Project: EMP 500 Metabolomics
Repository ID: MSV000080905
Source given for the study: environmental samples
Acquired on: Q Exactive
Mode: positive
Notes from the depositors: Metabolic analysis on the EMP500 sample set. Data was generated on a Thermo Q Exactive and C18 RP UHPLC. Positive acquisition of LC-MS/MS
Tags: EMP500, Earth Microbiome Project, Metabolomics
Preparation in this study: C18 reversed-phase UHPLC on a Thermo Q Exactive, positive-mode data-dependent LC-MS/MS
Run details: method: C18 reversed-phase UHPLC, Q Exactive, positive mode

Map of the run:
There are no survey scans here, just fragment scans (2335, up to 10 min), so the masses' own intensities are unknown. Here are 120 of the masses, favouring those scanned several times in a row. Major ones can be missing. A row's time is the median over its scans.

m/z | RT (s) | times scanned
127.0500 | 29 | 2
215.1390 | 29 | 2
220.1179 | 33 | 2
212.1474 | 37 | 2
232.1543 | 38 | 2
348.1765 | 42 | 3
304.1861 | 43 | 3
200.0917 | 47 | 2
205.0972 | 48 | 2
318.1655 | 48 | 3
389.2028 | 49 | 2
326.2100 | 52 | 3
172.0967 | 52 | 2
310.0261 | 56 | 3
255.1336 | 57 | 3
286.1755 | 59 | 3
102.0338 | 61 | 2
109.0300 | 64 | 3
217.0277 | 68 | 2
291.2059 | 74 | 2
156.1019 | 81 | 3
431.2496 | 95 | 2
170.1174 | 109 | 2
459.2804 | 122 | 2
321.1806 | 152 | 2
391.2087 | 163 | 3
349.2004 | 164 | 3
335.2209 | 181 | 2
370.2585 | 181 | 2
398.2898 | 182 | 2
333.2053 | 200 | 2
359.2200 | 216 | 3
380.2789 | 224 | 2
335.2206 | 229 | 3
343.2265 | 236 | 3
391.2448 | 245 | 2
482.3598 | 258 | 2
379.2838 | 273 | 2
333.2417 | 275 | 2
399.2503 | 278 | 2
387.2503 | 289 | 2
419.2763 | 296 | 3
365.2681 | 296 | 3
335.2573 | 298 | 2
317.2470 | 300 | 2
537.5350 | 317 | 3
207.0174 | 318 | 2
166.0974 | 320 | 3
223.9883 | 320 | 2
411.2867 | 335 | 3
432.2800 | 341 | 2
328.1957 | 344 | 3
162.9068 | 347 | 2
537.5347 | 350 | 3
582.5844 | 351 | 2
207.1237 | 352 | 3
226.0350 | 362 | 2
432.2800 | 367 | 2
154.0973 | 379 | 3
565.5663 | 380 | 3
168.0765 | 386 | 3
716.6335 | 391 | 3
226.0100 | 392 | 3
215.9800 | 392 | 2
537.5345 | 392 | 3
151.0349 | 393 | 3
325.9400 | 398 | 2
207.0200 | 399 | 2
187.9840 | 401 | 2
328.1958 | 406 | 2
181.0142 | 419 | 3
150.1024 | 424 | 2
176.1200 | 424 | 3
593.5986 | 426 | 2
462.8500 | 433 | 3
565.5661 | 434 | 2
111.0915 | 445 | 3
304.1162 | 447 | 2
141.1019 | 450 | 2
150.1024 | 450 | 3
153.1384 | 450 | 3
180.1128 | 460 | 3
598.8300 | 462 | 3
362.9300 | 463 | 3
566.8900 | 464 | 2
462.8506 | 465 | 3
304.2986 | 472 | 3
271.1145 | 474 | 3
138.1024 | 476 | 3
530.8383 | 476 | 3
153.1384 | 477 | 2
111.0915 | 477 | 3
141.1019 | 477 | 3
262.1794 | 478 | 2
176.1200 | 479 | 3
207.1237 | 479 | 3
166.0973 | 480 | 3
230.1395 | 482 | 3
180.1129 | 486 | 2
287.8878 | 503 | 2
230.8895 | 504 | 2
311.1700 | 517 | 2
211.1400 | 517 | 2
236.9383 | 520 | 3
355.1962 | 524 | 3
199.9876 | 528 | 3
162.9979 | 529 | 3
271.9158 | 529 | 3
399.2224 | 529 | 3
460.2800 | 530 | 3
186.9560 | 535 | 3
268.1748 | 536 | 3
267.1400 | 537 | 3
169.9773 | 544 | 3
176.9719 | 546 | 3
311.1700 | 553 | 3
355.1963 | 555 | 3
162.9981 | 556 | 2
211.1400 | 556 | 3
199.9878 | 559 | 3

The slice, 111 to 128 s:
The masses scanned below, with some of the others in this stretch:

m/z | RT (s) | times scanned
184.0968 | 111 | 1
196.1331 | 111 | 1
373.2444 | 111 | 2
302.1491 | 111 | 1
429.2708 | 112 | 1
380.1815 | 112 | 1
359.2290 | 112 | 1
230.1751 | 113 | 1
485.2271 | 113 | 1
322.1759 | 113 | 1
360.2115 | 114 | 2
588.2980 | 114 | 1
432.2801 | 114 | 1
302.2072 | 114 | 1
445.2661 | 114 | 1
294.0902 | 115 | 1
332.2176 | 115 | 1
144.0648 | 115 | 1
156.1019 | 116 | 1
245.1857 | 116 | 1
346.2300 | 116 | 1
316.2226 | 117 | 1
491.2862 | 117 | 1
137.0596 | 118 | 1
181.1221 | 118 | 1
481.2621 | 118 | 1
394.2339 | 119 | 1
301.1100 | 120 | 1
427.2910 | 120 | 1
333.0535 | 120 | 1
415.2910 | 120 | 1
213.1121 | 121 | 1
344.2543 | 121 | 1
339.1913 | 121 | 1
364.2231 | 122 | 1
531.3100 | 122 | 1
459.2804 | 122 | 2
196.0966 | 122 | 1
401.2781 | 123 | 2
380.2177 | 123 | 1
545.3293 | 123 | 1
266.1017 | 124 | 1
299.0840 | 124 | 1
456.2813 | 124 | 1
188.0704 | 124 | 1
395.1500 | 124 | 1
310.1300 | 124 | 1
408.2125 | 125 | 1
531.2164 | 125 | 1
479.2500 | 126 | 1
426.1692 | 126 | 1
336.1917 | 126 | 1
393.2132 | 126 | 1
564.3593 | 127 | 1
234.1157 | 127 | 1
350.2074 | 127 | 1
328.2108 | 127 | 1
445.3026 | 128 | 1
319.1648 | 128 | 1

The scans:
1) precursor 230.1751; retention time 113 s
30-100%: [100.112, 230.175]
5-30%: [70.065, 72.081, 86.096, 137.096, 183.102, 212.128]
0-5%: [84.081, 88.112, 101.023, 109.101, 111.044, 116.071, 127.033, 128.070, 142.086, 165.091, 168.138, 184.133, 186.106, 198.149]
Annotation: C12H24NO3+; most likely C12H23NO3 as [M+H]+. No structure assigned. (p = 0.72).
Annotated peaks:
70.065: C4H8N+
72.081: C4H10N+
84.081: C5H10N+
86.096: C5H12N+
88.112: C5H14N+
100.112: C6H14N+
101.023: C4H5O3+
109.101: C8H13+
111.044: C6H7O2+
116.071: C5H10NO2+
128.070: C6H10NO2+
137.096: C9H13O+
142.086: C7H12NO2+ (C5H12O lost)
168.138: C10H18NO+ (C2H6O2 lost)
184.133: C10H18NO2+ (C2H6O lost)
198.149: C11H20NO2+ (CH4O lost)
230.175: C12H24NO3+ precursor

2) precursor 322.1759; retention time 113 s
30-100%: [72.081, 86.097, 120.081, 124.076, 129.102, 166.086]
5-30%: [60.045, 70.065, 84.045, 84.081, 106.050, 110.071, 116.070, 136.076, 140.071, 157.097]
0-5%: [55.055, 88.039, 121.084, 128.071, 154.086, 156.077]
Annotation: C16H24N3O4+; most likely C16H23N3O4 as [M+H]+. No structure assigned. (p = 0.98).
Annotated peaks:
60.045: C2H6NO+
70.065: C4H8N+
72.081: C4H10N+
84.045: C4H6NO+
84.081: C5H10N+
86.097: C5H12N+
106.050: C3H8NO3+
110.071: C5H8N3+
116.070: C5H10NO2+
120.081: C8H10N+
124.076: C7H10NO+
128.071: C6H10NO2+
129.102: C6H13N2O+
136.076: C8H10NO+
140.071: C7H10NO2+
157.097: C7H13N2O2+
166.086: C9H12NO2+

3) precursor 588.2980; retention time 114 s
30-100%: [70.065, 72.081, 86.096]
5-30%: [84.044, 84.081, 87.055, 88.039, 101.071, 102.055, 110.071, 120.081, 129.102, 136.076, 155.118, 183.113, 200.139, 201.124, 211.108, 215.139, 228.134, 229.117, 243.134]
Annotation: C24H42N7O10+; most likely C24H41N7O10 as [M+H]+. No structure assigned. (p = 0.98).
Annotated peaks:
70.065: C4H8N+
72.081: C4H10N+
84.044: C4H6NO+
84.081: C5H10N+
86.096: C5H12N+
87.055: C3H7N2O+
88.039: C3H6NO2+
101.071: C4H9N2O+
102.055: C4H8NO2+
110.071: C5H8N3+
120.081: C8H10N+
129.102: C6H13N2O+
136.076: C8H10NO+
155.118: C8H15N2O+
183.113: C9H15N2O2+
200.139: C9H18N3O2+
201.124: C9H17N2O3+
211.108: C10H15N2O3+
215.139: C10H19N2O3+
228.134: C10H18N3O3+

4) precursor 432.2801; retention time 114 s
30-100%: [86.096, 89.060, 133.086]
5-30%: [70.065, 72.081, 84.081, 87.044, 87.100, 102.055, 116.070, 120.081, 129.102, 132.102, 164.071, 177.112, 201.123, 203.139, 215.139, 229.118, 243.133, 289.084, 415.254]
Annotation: Ion formula C18H42NO10+; adduct and structure open. (p = 1.00). Likely class: Organooxygen compounds.
Annotated peaks:
87.044: C4H7O2+
89.060: C4H9O2+
133.086: C6H13O3+
164.071: C9H10NO2+
177.112: C8H17O4+
415.254: C18H39O10+ (NH3 lost)

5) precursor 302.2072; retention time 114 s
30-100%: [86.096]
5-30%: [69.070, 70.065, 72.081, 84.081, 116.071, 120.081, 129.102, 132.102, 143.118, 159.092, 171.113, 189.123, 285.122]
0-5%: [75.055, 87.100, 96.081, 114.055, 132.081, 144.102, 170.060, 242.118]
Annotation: C14H28N3O4+; most likely C14H27N3O4 as [M+H]+. No structure assigned. (p = 0.96).
Annotated peaks:
69.070: C5H9+
70.065: C4H8N+
72.081: C4H10N+
84.081: C5H10N+
86.096: C5H12N+
116.071: C5H10NO2+
120.081: C8H10N+
129.102: C6H13N2O+
132.102: C6H14NO2+
143.118: C7H15N2O+
144.102: C7H14NO2+
159.092: C10H11N2+
171.113: C8H15N2O2+
189.123: C8H17N2O3+
Structure candidates for C14H27N3O4 [M+H]+, most likely first:
0.13 CC(C)CC(N)C(=O)NCC(=O)NC(CC(C)C)C(=O)O
0.08 Leu-Gly-Ile, CCC(C)C(NC(=O)CNC(=O)C(N)CC(C)C)C(=O)O
0.07 Ile-Gly-Leu, CCC(C)C(N)C(=O)NCC(=O)NC(CC(C)C)C(=O)O
0.05 Ile-Gly-Ile, CCC(C)C(N)C(=O)NCC(=O)NC(C(=O)O)C(C)CC
0.67 none of these

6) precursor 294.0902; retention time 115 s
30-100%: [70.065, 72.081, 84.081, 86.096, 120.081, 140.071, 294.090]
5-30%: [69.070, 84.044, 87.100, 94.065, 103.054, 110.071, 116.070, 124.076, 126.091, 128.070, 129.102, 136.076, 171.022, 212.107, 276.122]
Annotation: Tentative composition C13H16N3O3S+. (p = 0.67).
Annotated peaks:
69.070: C5H9+
70.065: C4H8N+
72.081: C4H10N+
84.044: C4H6NO+
84.081: C5H10N+
86.096: C5H12N+
94.065: C6H8N+
103.054: C8H7+
110.071: C5H8N3+
116.070: C5H10NO2+
120.081: C8H10N+
124.076: C7H10NO+
126.091: C7H12NO+
128.070: C6H10NO2+
136.076: C8H10NO+
140.071: C7H10NO2+
171.022: C6H7N2O2S+
294.090: C13H16N3O3S+ precursor

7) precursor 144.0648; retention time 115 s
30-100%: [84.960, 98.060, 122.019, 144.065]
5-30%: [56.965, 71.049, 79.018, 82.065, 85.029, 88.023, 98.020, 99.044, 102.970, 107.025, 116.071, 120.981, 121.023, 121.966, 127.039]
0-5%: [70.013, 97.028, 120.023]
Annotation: C6H10NO3+; most likely C6H9NO3 as [M+H]+. No structure assigned. Much of the strong signal is not assigned to this ion.

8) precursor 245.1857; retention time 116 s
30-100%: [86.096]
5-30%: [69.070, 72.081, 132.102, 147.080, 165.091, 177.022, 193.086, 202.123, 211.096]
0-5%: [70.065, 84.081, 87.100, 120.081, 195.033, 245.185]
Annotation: C12H25N2O3+; most likely C12H24N2O3 as [M+H]+. No structure assigned. (p = 0.90). Likely class: Carboxylic acids and derivatives.
Annotated peaks:
69.070: C5H9+
70.065: C4H8N+
72.081: C4H10N+
86.096: C5H12N+
132.102: C6H14NO2+
245.185: C12H25N2O3+ precursor
Structure candidates for C12H24N2O3 [M+H]+, most likely first:
0.21 H-Leu-Ile-OH, CCC(C)C(NC(=O)C(N)CC(C)C)C(=O)O
0.03 Leucylleucine, CC(C)CC(N)C(=O)NC(CC(C)C)C(=O)O
0.76 none of these

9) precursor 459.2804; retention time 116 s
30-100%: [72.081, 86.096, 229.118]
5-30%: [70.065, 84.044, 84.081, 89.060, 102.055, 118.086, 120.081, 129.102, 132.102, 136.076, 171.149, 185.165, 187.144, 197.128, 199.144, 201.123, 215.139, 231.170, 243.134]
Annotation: C21H39N4O7+; most likely C21H38N4O7 as [M+H]+. No structure assigned. (p = 0.96). Likely class: Polypeptides.
Annotated peaks:
70.065: C4H8N+
72.081: C4H10N+
84.044: C4H6NO+
84.081: C5H10N+
86.096: C5H12N+
89.060: C4H9O2+
102.055: C4H8NO2+
118.086: C5H12NO2+
120.081: C8H10N+
129.102: C6H13N2O+
132.102: C6H14NO2+
136.076: C8H10NO+
171.149: C9H19N2O+
185.165: C10H21N2O+
187.144: C9H19N2O2+
197.128: C10H17N2O2+
199.144: C10H19N2O2+
201.123: C9H17N2O3+
215.139: C10H19N2O3+
229.118: C10H17N2O4+
231.170: C11H23N2O3+
243.134: C11H19N2O4+
Structure candidates for C21H38N4O7 [M+H]+, most likely first:
0.16 CC(C)CC(NC(=O)C(NC(=O)C(N)CCC(=O)O)C(C)C)C(=O)NC(C(=O)O)C(C)C (in silico)
0.84 none of these

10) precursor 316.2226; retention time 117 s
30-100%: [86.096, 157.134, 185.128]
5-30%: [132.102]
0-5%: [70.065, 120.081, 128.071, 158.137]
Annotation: C15H30N3O4+; most likely C15H29N3O4 as [M+H]+. No structure assigned. (p = 1.00).
Annotated peaks:
86.096: C5H12N+
132.102: C6H14NO2+
157.134: C8H17N2O+
185.128: C9H17N2O2+
Structure candidates for C15H29N3O4 [M+H]+, most likely first:
0.08 Ala-Ile-Ile, CCC(C)C(NC(=O)C(NC(=O)C(C)N)C(C)CC)C(=O)O
0.06 Ala-Ile-Leu, CCC(C)C(NC(=O)C(C)N)C(=O)NC(CC(C)C)C(=O)O
0.05 Ala-Leu-Ile, CCC(C)C(NC(=O)C(CC(C)C)NC(=O)C(C)N)C(=O)O
0.03 Ala-Leu-Leu, CC(C)CC(NC(=O)C(CC(C)C)NC(=O)C(C)N)C(=O)O
0.78 none of these

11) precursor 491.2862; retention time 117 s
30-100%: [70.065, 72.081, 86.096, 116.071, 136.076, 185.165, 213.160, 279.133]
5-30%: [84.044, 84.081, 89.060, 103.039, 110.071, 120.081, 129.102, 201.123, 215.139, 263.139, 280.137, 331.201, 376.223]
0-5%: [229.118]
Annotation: C25H39N4O6+; most likely C25H38N4O6 as [M+H]+. No structure assigned. (p = 0.96). Likely class: Polypeptides.
Annotated peaks:
70.065: C4H8N+
72.081: C4H10N+
84.044: C4H6NO+
84.081: C5H10N+
86.096: C5H12N+
103.039: C4H7O3+
110.071: C5H8N3+
116.071: C5H10NO2+
120.081: C8H10N+
129.102: C6H13N2O+
136.076: C8H10NO+
185.165: C10H21N2O+
201.123: C9H17N2O3+
213.160: C11H21N2O2+
215.139: C10H19N2O3+
229.118: C10H17N2O4+
263.139: C14H19N2O3+
279.133: C14H19N2O4+
331.201: C19H27N2O3+
376.223: C20H30N3O4+
Structure candidates for C25H38N4O6 [M+H]+, most likely first:
0.08 CC(C)CC(N)C(=O)NC(C(=O)NC(Cc1ccc(O)cc1)C(=O)N1CCCC1C(=O)O)C(C)C (in silico)
0.03 CCC(C)C(N)C(=O)NC(C(=O)NC(Cc1ccc(O)cc1)C(=O)N1CCCC1C(=O)O)C(C)C (in silico)
0.89 none of these

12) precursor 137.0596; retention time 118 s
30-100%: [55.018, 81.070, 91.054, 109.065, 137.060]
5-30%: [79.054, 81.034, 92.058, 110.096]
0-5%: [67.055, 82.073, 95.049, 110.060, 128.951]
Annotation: Ion formula C8H9O2+; adduct and structure open. (p = 1.00).
Annotated peaks:
55.018: C3H3O+ (C5H6O lost)
79.054: C6H7+ (C2H2O2 lost)
81.034: C5H5O+ (C3H4O lost)
81.070: C6H9+ (C2O2 lost)
91.054: C7H7+ (CH2O2 lost)
109.065: C7H9O+ (CO lost)
137.060: C8H9O2+ precursor

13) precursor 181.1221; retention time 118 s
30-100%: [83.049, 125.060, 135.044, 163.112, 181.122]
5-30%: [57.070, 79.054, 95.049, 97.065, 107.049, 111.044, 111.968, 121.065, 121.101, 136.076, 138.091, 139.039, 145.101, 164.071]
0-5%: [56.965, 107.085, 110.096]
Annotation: Ion formula C11H17O2+; adduct and structure open. (p = 0.99).
Annotated peaks:
57.070: C4H9+
79.054: C6H7+
83.049: C5H7O+ (C6H10O lost)
95.049: C6H7O+ (C5H10O lost)
97.065: C6H9O+ (C5H8O lost)
107.049: C7H7O+ (C4H10O lost)
107.085: C8H11+ (C3H6O2 lost)
111.044: C6H7O2+ (C5H10 lost)
121.065: C8H9O+ (C3H8O lost)
121.101: C9H13+ (C2H4O2 lost)
125.060: C7H9O2+ (C4H8 lost)
145.101: C11H13+ (2 H2O lost)
163.112: C11H15O+ (H2O lost)
181.122: C11H17O2+ precursor

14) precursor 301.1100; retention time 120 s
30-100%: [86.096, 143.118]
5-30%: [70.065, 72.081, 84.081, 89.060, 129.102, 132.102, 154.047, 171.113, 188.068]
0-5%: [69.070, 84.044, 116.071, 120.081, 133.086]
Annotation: By mass alone: 89.060 C4H9O2+, 86.096 C5H12N+, 84.081 C5H10N+, 72.081 C4H10N+, 70.065 C4H8N+. Often a marker: 86.096 (leucine or isoleucine immonium); isomers are possible. Formula: undetermined. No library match.

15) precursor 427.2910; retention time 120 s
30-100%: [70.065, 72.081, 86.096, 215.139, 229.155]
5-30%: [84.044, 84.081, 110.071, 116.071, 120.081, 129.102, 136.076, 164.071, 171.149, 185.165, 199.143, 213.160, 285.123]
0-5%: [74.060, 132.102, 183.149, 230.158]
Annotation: C21H39N4O5+; most likely C21H38N4O5 as [M+H]+. No structure assigned. (p = 0.98). Likely class: Polypeptides.
Annotated peaks:
70.065: C4H8N+
72.081: C4H10N+
74.060: C3H8NO+
84.044: C4H6NO+
84.081: C5H10N+
86.096: C5H12N+
110.071: C5H8N3+
116.071: C5H10NO2+
120.081: C8H10N+
129.102: C6H13N2O+
132.102: C6H14NO2+
136.076: C8H10NO+
164.071: C9H10NO2+
171.149: C9H19N2O+
183.149: C10H19N2O+
185.165: C10H21N2O+
199.143: C10H19N2O2+
213.160: C11H21N2O2+
215.139: C10H19N2O3+
229.155: C11H21N2O3+

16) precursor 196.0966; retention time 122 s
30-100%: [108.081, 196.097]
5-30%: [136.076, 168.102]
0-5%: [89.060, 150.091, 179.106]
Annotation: Ion formula C10H14NO3+; adduct and structure open. (p = 1.00).
Annotated peaks:
89.060: C4H9O2+
108.081: C7H10N+ (C3H4O3 lost)
136.076: C8H10NO+ (C2H4O2 lost)
150.091: C9H12NO+ (CH2O2 lost)
168.102: C9H14NO2+ (CO lost)
196.097: C10H14NO3+ precursor

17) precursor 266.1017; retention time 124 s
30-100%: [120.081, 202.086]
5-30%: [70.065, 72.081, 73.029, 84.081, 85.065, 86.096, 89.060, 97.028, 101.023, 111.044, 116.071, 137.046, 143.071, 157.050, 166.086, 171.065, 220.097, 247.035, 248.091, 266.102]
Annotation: C13H16NO5+; most likely C13H15NO5 as [M+H]+. No structure assigned. (p = 0.97). Likely class: Carboxylic acids and derivatives.
Annotated peaks:
70.065: C4H8N+
72.081: C4H10N+
73.029: C3H5O2+
84.081: C5H10N+
85.065: C5H9O+
86.096: C5H12N+
89.060: C4H9O2+
97.028: C5H5O2+
101.023: C4H5O3+
111.044: C6H7O2+
116.071: C5H10NO2+
120.081: C8H10N+
143.071: C7H11O3+
157.050: C7H9O4+
166.086: C9H12NO2+
171.065: C8H11O4+ (C5H5NO lost)
202.086: C12H12NO2+ (CH2O2 + H2O lost)
220.097: C12H14NO3+ (CH2O2 lost)
248.091: C13H14NO4+ (H2O lost)
266.102: C13H16NO5+ precursor
Structure candidates for C13H15NO5 [M+H]+, most likely first:
0.48 N-succinyl-phenylalanine, O=C(O)CCC(=O)NC(Cc1ccccc1)C(=O)O
0.52 none of these

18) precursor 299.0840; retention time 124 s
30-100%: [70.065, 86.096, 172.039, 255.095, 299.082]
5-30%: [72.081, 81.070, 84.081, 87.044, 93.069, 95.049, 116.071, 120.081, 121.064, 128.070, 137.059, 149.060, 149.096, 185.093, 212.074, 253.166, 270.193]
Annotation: Neutral losses: CO2 to 255.095. By mass alone: 120.081 C8H10N+, 116.071 C5H10NO2+, 95.049 C6H7O+, 93.069 C7H9+, 87.044 C4H7O2+, 86.096 C5H12N+, 84.081 C5H10N+, 81.070 C6H9+, 72.081 C4H10N+, 70.065 C4H8N+. Often a marker: 120.081 (phenylalanine immonium), 86.096 (leucine or isoleucine immonium), 84.081 (lysine or pipecolate immonium); isomers are possible. Candidate ion formulas, none certain: C16H15N2O2S+, score 0.42. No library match.

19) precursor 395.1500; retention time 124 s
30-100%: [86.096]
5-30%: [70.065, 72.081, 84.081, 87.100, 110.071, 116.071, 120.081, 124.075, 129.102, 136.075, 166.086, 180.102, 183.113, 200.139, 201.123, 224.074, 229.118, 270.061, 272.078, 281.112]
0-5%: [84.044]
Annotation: By mass alone: 120.081 C8H10N+, 116.071 C5H10NO2+, 110.071 C5H8N3+, 86.096 C5H12N+, 84.081 C5H10N+, 72.081 C4H10N+, 70.065 C4H8N+. Often a marker: 120.081 (phenylalanine immonium), 86.096 (leucine or isoleucine immonium), 70.065 (proline immonium); isomers are possible. Formula: undetermined. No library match.

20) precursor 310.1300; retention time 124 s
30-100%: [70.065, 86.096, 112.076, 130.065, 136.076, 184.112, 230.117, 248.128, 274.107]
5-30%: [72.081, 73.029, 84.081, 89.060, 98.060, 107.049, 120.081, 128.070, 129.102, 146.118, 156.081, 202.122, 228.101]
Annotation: By mass alone: 156.081 C11H10N+, 146.118 C7H16NO2+, 130.065 C9H8N+, 120.081 C8H10N+, 107.049 C7H7O+, 89.060 C4H9O2+, 86.096 C5H12N+, 84.081 C5H10N+, 73.029 C3H5O2+, 72.081 C4H10N+, 70.065 C4H8N+. Often a marker: 130.065 (indole methylene), 120.081 (phenylalanine immonium), 89.060 (polyethylene glycol unit); isomers are possible. Formula: undetermined. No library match.

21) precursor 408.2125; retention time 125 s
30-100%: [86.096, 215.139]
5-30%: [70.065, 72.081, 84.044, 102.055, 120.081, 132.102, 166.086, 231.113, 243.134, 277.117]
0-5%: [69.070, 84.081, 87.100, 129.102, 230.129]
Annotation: Tentatively Ile-Glu-Phe, CCC(C)C(N)C(=O)NC(CCC(=O)O)C(=O)NC(Cc1ccccc1)C(=O)O or a related isomer (C20H29N3O6, [M+H]+). (p = 0.52).
Annotated peaks:
70.065: C4H8N+
72.081: C4H10N+
84.044: C4H6NO+
84.081: C5H10N+
86.096: C5H12N+
102.055: C4H8NO2+
120.081: C8H10N+
132.102: C6H14NO2+
166.086: C9H12NO2+
215.139: C10H19N2O3+
230.129: C13H16N3O+
231.113: C13H15N2O2+
243.134: C11H19N2O4+
277.117: C14H17N2O4+
Structure candidates for C20H29N3O6 [M+H]+, most likely first:
0.34 Ile-Glu-Phe, CCC(C)C(N)C(=O)NC(CCC(=O)O)C(=O)NC(Cc1ccccc1)C(=O)O
0.09 Leu-Glu-Phe, CC(C)CC(N)C(=O)NC(CCC(=O)O)C(=O)NC(Cc1ccccc1)C(=O)O
0.04 Glu-Ile-Phe, CCC(C)C(NC(=O)C(N)CCC(=O)O)C(=O)NC(Cc1ccccc1)C(=O)O
0.53 none of these

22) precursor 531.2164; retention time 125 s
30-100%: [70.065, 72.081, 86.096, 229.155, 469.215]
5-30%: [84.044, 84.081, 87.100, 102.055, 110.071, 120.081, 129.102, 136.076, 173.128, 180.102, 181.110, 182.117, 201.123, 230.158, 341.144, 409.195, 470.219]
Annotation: By mass alone: 136.076 C8H10NO+, 129.102 C6H13N2O+, 120.081 C8H10N+, 110.071 C5H8N3+, 102.055 C4H8NO2+, 86.096 C5H12N+, 84.081 C5H10N+, 84.044 C4H6NO+, 72.081 C4H10N+, 70.065 C4H8N+. Often a marker: 120.081 (phenylalanine immonium), 86.096 (leucine or isoleucine immonium), 70.065 (proline immonium); isomers are possible. Formula: undetermined. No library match.

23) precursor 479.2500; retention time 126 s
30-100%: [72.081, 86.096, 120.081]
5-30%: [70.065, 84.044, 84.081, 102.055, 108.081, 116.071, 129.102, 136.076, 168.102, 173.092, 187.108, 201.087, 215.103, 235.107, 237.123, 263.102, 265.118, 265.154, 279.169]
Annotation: C23H35N4O7+; most likely C23H34N4O7 as [M+H]+. No structure assigned. (p = 0.96).
Annotated peaks:
70.065: C4H8N+
72.081: C4H10N+
84.044: C4H6NO+
84.081: C5H10N+
86.096: C5H12N+
102.055: C4H8NO2+
108.081: C7H10N+
116.071: C5H10NO2+
120.081: C8H10N+
129.102: C6H13N2O+
136.076: C8H10NO+
168.102: C9H14NO2+
173.092: C7H13N2O3+
187.108: C8H15N2O3+
201.087: C8H13N2O4+
215.103: C9H15N2O4+
235.107: C12H15N2O3+
237.123: C12H17N2O3+
263.102: C13H15N2O4+
265.118: C13H17N2O4+
265.154: C14H21N2O3+
279.169: C15H23N2O3+

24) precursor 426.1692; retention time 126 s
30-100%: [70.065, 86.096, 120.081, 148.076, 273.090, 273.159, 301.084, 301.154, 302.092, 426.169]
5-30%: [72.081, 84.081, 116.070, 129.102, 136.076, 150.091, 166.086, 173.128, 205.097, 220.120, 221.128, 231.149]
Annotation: By mass alone: 150.091 C9H12NO+, 129.102 C6H13N2O+, 120.081 C8H10N+, 116.070 C5H10NO2+, 86.096 C5H12N+, 84.081 C5H10N+, 72.081 C4H10N+, 70.065 C4H8N+. Often a marker: 120.081 (phenylalanine immonium), 86.096 (leucine or isoleucine immonium), 84.081 (lysine or pipecolate immonium); isomers are possible. Candidate ion formulas, none certain: C19H28N3O6S+, score 0.40. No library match.

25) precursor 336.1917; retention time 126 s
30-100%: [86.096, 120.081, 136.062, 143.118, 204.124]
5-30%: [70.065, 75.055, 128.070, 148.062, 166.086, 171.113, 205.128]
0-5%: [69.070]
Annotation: C17H26N3O4+; most likely C17H25N3O4 as [M+H]+. No structure assigned. (p = 0.95).
Annotated peaks:
69.070: C5H9+
70.065: C4H8N+
75.055: C2H7N2O+
86.096: C5H12N+
120.081: C8H10N+
128.070: C6H10NO2+
143.118: C7H15N2O+
166.086: C9H12NO2+
171.113: C8H15N2O2+
Structure candidates for C17H25N3O4 [M+H]+, most likely first:
0.08 Gly-Leu-Phe, CC(C)CC(NC(=O)CN)C(=O)NC(Cc1ccccc1)C(=O)O
0.04 Gly-Phe-Leu, CC(C)CC(NC(=O)C(Cc1ccccc1)NC(=O)CN)C(=O)O
0.88 none of these

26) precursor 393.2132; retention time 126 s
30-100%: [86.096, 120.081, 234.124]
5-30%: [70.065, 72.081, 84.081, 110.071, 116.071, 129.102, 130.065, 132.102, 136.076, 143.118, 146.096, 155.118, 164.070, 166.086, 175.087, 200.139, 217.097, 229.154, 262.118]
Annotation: C19H29N4O5+; most likely C19H28N4O5 as [M+H]+. No structure assigned. (p = 0.96). Likely class: Polypeptides.
Annotated peaks:
70.065: C4H8N+
72.081: C4H10N+
84.081: C5H10N+
86.096: C5H12N+
110.071: C5H8N3+
116.071: C5H10NO2+
120.081: C8H10N+
129.102: C6H13N2O+
130.065: C9H8N+
132.102: C6H14NO2+
136.076: C8H10NO+
143.118: C7H15N2O+
146.096: C10H12N+
155.118: C8H15N2O+
164.070: C9H10NO2+
166.086: C9H12NO2+
175.087: C10H11N2O+
200.139: C9H18N3O2+
217.097: C12H13N2O2+
229.154: C11H21N2O3+
234.124: C12H16N3O2+
262.118: C13H16N3O3+

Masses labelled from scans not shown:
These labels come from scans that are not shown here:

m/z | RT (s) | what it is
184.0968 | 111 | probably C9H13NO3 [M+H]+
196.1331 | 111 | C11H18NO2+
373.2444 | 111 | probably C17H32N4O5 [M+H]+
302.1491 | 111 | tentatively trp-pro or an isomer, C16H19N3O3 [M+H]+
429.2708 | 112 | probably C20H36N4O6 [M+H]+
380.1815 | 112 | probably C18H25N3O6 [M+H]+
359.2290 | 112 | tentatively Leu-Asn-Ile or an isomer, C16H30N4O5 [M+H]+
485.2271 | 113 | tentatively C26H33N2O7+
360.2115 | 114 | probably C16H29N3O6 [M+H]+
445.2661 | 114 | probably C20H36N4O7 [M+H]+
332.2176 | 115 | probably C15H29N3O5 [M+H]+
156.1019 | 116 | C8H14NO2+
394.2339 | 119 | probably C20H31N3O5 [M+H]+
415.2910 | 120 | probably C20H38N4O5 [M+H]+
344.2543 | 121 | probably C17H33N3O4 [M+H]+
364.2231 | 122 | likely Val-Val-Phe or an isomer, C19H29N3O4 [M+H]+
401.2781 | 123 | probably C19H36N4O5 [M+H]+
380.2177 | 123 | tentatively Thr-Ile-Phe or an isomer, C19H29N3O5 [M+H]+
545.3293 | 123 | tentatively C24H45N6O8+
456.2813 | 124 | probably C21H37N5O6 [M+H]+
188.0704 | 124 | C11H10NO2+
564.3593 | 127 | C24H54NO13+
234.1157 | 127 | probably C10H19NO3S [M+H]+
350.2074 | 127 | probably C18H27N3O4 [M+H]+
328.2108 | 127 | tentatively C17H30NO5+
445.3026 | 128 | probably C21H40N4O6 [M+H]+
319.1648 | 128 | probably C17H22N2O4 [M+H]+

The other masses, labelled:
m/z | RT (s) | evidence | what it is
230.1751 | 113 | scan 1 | probably C12H23NO3 [M+H]+
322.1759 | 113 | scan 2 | probably C16H23N3O4 [M+H]+
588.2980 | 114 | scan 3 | probably C24H41N7O10 [M+H]+
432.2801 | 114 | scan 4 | C18H42NO10+
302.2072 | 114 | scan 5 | probably C14H27N3O4 [M+H]+
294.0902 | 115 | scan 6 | tentatively C13H16N3O3S+
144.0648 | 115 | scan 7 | probably C6H9NO3 [M+H]+ (the spectrum may be mixed)
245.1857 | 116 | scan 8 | probably C12H24N2O3 [M+H]+
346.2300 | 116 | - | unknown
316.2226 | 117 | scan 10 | probably C15H29N3O4 [M+H]+
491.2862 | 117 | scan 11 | probably C25H38N4O6 [M+H]+
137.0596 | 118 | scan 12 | C8H9O2+
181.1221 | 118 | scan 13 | C11H17O2+
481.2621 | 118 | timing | probably [M+Na]+ of the molecule that gives 459.2804 (C21H38N4O7)
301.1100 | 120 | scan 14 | unknown
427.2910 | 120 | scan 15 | probably C21H38N4O5 [M+H]+
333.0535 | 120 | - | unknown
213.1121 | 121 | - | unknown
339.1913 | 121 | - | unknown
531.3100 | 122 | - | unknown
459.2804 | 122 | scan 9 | probably C21H38N4O7 [M+H]+
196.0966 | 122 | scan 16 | C10H14NO3+
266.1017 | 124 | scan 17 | probably C13H15NO5 [M+H]+
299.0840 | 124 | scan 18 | unknown
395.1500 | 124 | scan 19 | unknown
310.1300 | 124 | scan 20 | unknown
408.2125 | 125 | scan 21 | tentatively Ile-Glu-Phe or an isomer, C20H29N3O6 [M+H]+
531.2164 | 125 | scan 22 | unknown
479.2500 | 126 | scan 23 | probably C23H34N4O7 [M+H]+
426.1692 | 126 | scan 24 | unknown
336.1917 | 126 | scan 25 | probably C17H25N3O4 [M+H]+
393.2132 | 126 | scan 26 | probably C19H28N4O5 [M+H]+

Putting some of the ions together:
- At 122 s, 2 masses probably come from one molecule, C21H38N4O7: 459.2804 [M+H]+ and 481.2621 [M+Na]+.